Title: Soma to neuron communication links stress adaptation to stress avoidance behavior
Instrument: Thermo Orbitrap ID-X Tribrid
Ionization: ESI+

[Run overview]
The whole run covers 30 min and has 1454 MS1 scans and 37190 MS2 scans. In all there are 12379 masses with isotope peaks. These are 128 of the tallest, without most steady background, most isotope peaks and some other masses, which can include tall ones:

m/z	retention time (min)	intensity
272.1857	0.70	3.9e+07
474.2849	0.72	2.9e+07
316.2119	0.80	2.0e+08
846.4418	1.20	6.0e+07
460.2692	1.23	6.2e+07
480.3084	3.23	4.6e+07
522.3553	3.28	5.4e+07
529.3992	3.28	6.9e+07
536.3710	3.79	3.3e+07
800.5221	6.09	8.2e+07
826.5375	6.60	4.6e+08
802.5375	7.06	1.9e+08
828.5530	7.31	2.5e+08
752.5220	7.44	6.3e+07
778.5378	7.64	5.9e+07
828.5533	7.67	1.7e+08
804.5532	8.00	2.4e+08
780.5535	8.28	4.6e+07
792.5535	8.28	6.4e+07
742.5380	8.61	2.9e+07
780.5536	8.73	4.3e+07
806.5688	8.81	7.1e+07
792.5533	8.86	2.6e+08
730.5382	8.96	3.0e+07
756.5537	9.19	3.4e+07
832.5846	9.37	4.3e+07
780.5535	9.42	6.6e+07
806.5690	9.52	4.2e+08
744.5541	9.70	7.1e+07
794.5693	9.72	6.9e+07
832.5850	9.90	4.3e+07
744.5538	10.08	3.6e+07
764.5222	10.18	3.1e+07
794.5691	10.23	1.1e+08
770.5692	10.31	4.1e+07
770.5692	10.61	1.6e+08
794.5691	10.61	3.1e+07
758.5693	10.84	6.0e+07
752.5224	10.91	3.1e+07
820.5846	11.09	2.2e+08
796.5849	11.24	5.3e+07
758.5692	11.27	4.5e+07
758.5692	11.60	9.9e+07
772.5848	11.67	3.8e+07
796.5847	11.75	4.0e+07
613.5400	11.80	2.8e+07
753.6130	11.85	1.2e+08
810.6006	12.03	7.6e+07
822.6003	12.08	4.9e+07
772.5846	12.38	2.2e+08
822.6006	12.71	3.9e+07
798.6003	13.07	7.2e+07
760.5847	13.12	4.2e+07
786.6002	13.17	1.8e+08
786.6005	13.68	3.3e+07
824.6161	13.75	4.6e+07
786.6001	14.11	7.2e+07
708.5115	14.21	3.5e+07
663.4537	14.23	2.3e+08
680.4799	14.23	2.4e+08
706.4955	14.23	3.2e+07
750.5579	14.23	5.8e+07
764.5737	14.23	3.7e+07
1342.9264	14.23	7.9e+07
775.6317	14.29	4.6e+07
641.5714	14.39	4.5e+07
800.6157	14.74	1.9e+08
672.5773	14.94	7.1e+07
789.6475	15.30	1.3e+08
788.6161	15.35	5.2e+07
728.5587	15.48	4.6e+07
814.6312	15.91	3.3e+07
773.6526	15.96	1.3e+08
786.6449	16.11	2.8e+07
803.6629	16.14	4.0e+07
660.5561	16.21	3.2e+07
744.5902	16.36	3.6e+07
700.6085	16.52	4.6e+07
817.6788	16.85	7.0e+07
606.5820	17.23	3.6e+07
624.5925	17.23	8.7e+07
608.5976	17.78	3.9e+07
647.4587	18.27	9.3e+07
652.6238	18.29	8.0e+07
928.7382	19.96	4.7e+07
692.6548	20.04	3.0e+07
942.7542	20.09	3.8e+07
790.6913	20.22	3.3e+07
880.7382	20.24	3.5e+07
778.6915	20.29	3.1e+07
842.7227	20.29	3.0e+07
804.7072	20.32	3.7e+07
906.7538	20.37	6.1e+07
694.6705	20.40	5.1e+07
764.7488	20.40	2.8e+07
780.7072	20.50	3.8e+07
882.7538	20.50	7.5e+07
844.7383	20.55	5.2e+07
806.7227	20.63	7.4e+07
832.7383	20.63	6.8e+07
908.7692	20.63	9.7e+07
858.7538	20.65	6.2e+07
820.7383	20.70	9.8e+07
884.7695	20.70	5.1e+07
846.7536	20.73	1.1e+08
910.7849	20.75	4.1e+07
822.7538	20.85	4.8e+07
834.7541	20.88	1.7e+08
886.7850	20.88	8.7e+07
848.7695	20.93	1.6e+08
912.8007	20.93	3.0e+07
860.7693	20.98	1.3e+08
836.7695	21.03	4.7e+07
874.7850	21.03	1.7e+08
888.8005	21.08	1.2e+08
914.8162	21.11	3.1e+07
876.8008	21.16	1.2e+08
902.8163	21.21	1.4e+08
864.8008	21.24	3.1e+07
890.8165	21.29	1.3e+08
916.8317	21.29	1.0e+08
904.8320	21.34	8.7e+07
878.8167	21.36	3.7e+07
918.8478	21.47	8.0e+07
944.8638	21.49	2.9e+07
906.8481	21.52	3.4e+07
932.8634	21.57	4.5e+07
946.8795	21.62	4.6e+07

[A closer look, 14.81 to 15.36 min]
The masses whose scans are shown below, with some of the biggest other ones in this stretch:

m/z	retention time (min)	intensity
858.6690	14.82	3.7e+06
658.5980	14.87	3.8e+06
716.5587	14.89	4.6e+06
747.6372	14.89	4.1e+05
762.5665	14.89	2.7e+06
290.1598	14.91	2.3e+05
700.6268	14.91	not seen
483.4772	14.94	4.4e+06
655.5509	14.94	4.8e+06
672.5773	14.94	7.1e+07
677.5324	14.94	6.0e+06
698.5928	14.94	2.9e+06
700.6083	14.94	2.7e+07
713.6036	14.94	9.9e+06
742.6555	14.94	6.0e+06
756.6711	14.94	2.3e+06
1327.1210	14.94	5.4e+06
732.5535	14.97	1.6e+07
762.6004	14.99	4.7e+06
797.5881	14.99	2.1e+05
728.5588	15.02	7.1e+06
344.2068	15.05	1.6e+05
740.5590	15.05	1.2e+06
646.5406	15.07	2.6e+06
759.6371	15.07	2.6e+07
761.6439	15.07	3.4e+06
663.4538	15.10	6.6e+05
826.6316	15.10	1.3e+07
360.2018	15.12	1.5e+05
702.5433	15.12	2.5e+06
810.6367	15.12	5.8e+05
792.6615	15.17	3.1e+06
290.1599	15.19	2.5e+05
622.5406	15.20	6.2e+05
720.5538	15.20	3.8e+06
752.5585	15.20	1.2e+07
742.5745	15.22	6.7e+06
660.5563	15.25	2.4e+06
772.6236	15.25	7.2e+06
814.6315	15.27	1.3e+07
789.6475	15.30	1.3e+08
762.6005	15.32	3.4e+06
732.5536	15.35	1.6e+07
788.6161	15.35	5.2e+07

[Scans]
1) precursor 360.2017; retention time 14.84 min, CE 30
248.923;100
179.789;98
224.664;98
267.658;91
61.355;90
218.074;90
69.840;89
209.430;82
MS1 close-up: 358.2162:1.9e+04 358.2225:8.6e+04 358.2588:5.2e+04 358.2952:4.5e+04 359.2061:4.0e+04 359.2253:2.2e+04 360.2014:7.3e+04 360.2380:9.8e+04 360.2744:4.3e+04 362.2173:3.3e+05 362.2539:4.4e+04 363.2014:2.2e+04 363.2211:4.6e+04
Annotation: Best ion formula, uncertain: C17H30NO7+. This ion alone may not settle the call. Much of the strong signal is not assigned to this ion. The spectrum may be mixed.

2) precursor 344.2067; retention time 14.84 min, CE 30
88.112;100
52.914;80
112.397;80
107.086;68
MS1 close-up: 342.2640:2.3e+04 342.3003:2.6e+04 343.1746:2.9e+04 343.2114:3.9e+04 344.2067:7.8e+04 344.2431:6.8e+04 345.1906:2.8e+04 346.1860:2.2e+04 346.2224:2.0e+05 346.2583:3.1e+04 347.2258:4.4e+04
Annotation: Best ion formula, uncertain: C17H30NO6+. This ion alone may not settle the call. Estimated probability 0.71.

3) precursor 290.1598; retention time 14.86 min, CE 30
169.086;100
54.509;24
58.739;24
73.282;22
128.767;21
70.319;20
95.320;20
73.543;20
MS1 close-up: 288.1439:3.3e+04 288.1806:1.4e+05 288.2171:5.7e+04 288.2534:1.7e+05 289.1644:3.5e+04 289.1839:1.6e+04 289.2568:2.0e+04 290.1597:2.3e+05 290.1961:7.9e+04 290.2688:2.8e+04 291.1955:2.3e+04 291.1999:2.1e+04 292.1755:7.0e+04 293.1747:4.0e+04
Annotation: The ion is C13H24NO6+. This scan alone may not settle the call. Much of the strong signal is not assigned to this ion.

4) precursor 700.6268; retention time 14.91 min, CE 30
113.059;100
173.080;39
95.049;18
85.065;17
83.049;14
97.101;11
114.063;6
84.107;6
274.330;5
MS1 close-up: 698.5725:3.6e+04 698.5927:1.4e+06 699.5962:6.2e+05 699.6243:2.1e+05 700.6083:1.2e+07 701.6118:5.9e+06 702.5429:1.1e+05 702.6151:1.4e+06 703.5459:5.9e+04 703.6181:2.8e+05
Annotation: Low-mass fragments fit 173.080 C8H13O4+, 113.059 C6H9O2+, 95.049 C6H7O+, 85.065 C5H9O+, 83.049 C5H7O+. Ranked ion formulas (unconfirmed): C42H86NO4S+, score 0.10.

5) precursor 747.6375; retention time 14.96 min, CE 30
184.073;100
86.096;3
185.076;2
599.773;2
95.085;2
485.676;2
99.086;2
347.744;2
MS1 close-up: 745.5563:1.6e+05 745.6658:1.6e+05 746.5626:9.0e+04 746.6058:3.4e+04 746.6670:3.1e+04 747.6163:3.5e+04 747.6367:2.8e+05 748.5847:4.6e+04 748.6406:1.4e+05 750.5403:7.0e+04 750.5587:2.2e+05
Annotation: [M+H]+ of SM 37:0;O2, C42H87N2O6P (rule-based lipid annotation).

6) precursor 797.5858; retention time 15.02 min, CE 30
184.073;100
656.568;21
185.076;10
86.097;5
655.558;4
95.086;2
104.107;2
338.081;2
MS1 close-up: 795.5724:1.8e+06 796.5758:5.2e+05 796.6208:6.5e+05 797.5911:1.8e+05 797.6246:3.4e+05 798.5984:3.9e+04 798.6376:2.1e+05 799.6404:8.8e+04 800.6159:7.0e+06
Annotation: The ion is C45H83NO8P+. What was isolated is the M+1 isotope of that ion. Estimated probability 0.95. The spectrum may be mixed.

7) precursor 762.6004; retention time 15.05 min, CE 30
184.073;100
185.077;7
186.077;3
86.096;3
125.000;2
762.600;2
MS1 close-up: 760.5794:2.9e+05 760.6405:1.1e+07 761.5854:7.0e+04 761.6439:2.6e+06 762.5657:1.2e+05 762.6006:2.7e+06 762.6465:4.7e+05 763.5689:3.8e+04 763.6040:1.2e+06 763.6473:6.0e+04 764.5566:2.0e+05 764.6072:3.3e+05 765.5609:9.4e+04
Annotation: Fragments are those of a phosphatidylcholine. Mass fits PC 34:0, C42H84NO8P, as [M+H]+. Sum composition; the individual chains are not resolved.

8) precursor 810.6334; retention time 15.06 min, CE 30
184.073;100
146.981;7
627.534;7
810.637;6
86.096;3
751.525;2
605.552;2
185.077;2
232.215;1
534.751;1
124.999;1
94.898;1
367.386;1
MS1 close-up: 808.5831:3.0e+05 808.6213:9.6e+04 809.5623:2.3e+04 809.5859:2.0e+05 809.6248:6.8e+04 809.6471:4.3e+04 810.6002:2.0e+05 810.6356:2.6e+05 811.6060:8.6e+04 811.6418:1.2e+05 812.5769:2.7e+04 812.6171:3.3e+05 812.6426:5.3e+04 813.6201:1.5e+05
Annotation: Assigned ions: 627.534 C41H71O4+, 184.073 C5H15NO4P+. The ion is C47H89NO7P+. Estimated probability 0.98. Class: Glycerophospholipids.

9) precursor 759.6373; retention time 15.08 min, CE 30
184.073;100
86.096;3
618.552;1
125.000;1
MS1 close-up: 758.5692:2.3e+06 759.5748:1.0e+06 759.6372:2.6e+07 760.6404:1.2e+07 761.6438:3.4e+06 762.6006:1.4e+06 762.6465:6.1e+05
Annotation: [M+H]+ of SM 38:1;O2, C43H87N2O6P. Estimated probability 1.00.

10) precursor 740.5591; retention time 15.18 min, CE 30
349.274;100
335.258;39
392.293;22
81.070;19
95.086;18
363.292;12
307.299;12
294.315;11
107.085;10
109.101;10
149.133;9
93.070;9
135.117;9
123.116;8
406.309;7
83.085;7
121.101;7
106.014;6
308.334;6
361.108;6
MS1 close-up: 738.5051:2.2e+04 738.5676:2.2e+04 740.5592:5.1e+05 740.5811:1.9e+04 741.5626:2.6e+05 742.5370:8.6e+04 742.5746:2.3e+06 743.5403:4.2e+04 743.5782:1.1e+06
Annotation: Fragment formulas: 392.293 C27H38NO+, 349.274 C22H37O3+, 335.258 C21H35O3+, 307.299 C21H39O+, 95.086 C7H11+, 81.070 C6H9+. The ion is C42H79NO7P+. Estimated probability 0.99.

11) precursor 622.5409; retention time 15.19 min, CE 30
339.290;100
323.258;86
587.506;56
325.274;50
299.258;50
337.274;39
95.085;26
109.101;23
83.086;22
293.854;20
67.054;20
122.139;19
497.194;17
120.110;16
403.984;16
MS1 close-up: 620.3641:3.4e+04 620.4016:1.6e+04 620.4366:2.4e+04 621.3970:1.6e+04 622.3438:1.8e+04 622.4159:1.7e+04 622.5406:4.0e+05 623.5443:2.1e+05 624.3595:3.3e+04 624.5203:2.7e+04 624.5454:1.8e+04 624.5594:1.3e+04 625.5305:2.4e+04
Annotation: Ion C38H72NO5+, likely [M+NH4]+ of C38H68O5; structure open. Estimated probability 0.97. Class: Glycerolipids.

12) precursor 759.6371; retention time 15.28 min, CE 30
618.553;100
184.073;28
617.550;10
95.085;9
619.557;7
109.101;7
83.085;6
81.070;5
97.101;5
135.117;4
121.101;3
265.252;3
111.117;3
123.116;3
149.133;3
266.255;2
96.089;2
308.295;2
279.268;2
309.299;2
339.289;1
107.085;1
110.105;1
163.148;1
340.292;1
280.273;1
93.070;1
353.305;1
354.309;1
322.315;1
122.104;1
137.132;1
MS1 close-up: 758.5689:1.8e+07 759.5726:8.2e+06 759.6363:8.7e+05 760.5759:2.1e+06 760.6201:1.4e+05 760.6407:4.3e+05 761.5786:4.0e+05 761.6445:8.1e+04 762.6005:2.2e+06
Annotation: Peaks explained: 184.073 C5H15NO4P+, 109.101 C8H13+, 95.085 C7H11+, 83.085 C6H11+. Best ion formula, uncertain: C43H88N2O6P+. The spectrum may be mixed.

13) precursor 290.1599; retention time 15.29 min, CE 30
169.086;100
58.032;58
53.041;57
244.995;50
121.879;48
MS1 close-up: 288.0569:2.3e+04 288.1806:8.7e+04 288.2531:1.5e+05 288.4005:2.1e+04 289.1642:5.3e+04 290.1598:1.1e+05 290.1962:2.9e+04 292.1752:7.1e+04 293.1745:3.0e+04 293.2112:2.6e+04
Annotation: The ion is C13H24NO6+. This scan alone may not settle the call. Much of the strong signal is not assigned to this ion.

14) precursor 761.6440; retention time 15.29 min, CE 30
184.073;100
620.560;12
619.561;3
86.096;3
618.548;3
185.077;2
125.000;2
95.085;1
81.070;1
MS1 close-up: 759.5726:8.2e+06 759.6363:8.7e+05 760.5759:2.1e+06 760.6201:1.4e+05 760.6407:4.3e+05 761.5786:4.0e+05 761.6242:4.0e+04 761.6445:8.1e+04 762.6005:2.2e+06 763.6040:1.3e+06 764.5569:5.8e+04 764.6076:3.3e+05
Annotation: Tentatively the lipid SM 38:1;O2 (C43H87N2O6P, [M+H]+). What was isolated is the M+2 isotope of that ion. Estimated probability 0.70. The spectrum may be mixed.

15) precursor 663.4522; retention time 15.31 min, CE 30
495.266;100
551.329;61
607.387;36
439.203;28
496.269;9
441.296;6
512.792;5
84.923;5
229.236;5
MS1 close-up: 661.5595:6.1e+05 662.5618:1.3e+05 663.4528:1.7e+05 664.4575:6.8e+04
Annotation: Peaks explained: 551.329 C34H48O4P+, 495.266 C30H40O4P+, 439.203 C26H32O4P+. [M+H]+ of C42H63O4P, probably Tris(2,4-di-tert-butylphenyl)phosphate, CC(C)(C)c1ccc(OP(=O)(Oc2ccc(C(C)(C)C)cc2C(C)(C)C)Oc2ccc(C(C)(C)C)cc2C(C)(C)C)c(C(C)(C)C)c1. Estimated probability 0.81. Class: Organic phosphoric acids and derivatives.
Candidates for C42H63O4P [M+H]+, with the chance of each:
  Tris(2,4-di-tert-butylphenyl)phosphate, CC(C)(C)c1ccc(OP(=O)(Oc2ccc(C(C)(C)C)cc2C(C)(C)C)Oc2ccc(C(C)(C)C)cc2C(C)(C)C)c(C(C)(C)C)c1 (0.81)
  other (0.19)

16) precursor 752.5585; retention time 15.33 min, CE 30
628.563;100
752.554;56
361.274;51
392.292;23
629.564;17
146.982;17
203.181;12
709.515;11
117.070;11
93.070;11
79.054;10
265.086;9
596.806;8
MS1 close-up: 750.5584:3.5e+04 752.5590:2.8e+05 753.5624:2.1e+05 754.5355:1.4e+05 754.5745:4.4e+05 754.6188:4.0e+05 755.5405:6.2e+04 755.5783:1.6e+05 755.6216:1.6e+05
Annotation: Best ion formula, uncertain: C43H79NO7P+.

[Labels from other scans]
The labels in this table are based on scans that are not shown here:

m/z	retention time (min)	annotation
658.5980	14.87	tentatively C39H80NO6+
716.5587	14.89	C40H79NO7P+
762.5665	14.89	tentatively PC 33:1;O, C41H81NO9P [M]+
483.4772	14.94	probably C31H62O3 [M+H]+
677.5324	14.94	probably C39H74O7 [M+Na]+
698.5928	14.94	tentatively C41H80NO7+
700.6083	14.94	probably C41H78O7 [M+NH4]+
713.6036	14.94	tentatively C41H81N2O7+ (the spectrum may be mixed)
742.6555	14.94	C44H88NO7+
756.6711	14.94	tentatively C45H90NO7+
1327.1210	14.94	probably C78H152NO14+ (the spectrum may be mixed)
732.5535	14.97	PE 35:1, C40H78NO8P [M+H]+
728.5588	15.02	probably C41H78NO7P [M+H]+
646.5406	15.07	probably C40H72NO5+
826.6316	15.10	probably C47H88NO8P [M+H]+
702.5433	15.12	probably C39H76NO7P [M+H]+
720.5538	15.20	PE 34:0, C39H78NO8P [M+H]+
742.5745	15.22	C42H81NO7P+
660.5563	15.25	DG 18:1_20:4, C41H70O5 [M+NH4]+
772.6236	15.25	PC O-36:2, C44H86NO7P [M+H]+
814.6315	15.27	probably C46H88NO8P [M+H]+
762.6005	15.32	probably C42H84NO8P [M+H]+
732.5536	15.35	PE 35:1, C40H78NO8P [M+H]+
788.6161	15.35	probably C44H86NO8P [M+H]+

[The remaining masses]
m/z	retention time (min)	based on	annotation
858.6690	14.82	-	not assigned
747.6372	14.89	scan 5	SM 37:0;O2, C42H87N2O6P [M+H]+
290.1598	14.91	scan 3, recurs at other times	probably C13H24NO6+ (the spectrum may be mixed) (perhaps background, or a peak's tail)
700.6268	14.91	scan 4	not assigned
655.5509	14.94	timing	probably [M+H]+ of the molecule that gives 677.5324 (C39H74O7)
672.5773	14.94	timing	probably [M+NH4]+ of the molecule that gives 677.5324 (C39H74O7)
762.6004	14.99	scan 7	PC 34:0, C42H84NO8P [M+H]+
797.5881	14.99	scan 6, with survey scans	probably an isotope peak of 794.5692
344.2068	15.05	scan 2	tentatively C17H30NO6+
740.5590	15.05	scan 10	C42H79NO7P+
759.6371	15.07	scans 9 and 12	SM 38:1;O2, C43H87N2O6P [M+H]+
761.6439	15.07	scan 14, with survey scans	probably an isotope peak of 759.6371
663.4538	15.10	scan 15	likely Tris(2,4-di-tert-butylphenyl)phosphate, C42H63O4P [M+H]+, usually a lab contaminant
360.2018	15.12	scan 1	tentatively C17H30NO7+ (the spectrum may be mixed)
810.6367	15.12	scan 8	C47H89NO7P+
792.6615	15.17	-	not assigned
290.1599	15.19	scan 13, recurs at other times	probably C13H24NO6+ (the spectrum may be mixed) (perhaps background, or a peak's tail)
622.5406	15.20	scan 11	probably C38H68O5 [M+NH4]+
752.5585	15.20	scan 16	tentatively C43H79NO7P+
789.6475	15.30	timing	probably [M+NH4]+ of the molecule that gives 772.6236 (PC O-36:2)

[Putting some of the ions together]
- At 14.94 min, 3 masses probably come from one molecule, C39H74O7: 677.5324 [M+Na]+, 655.5509 [M+H]+ and 672.5773 [M+NH4]+.
- At 15.25 min, 2 masses probably come from one molecule, PC O-36:2 (C44H86NO7P): 772.6236 [M+H]+ and 789.6475 [M+NH4]+.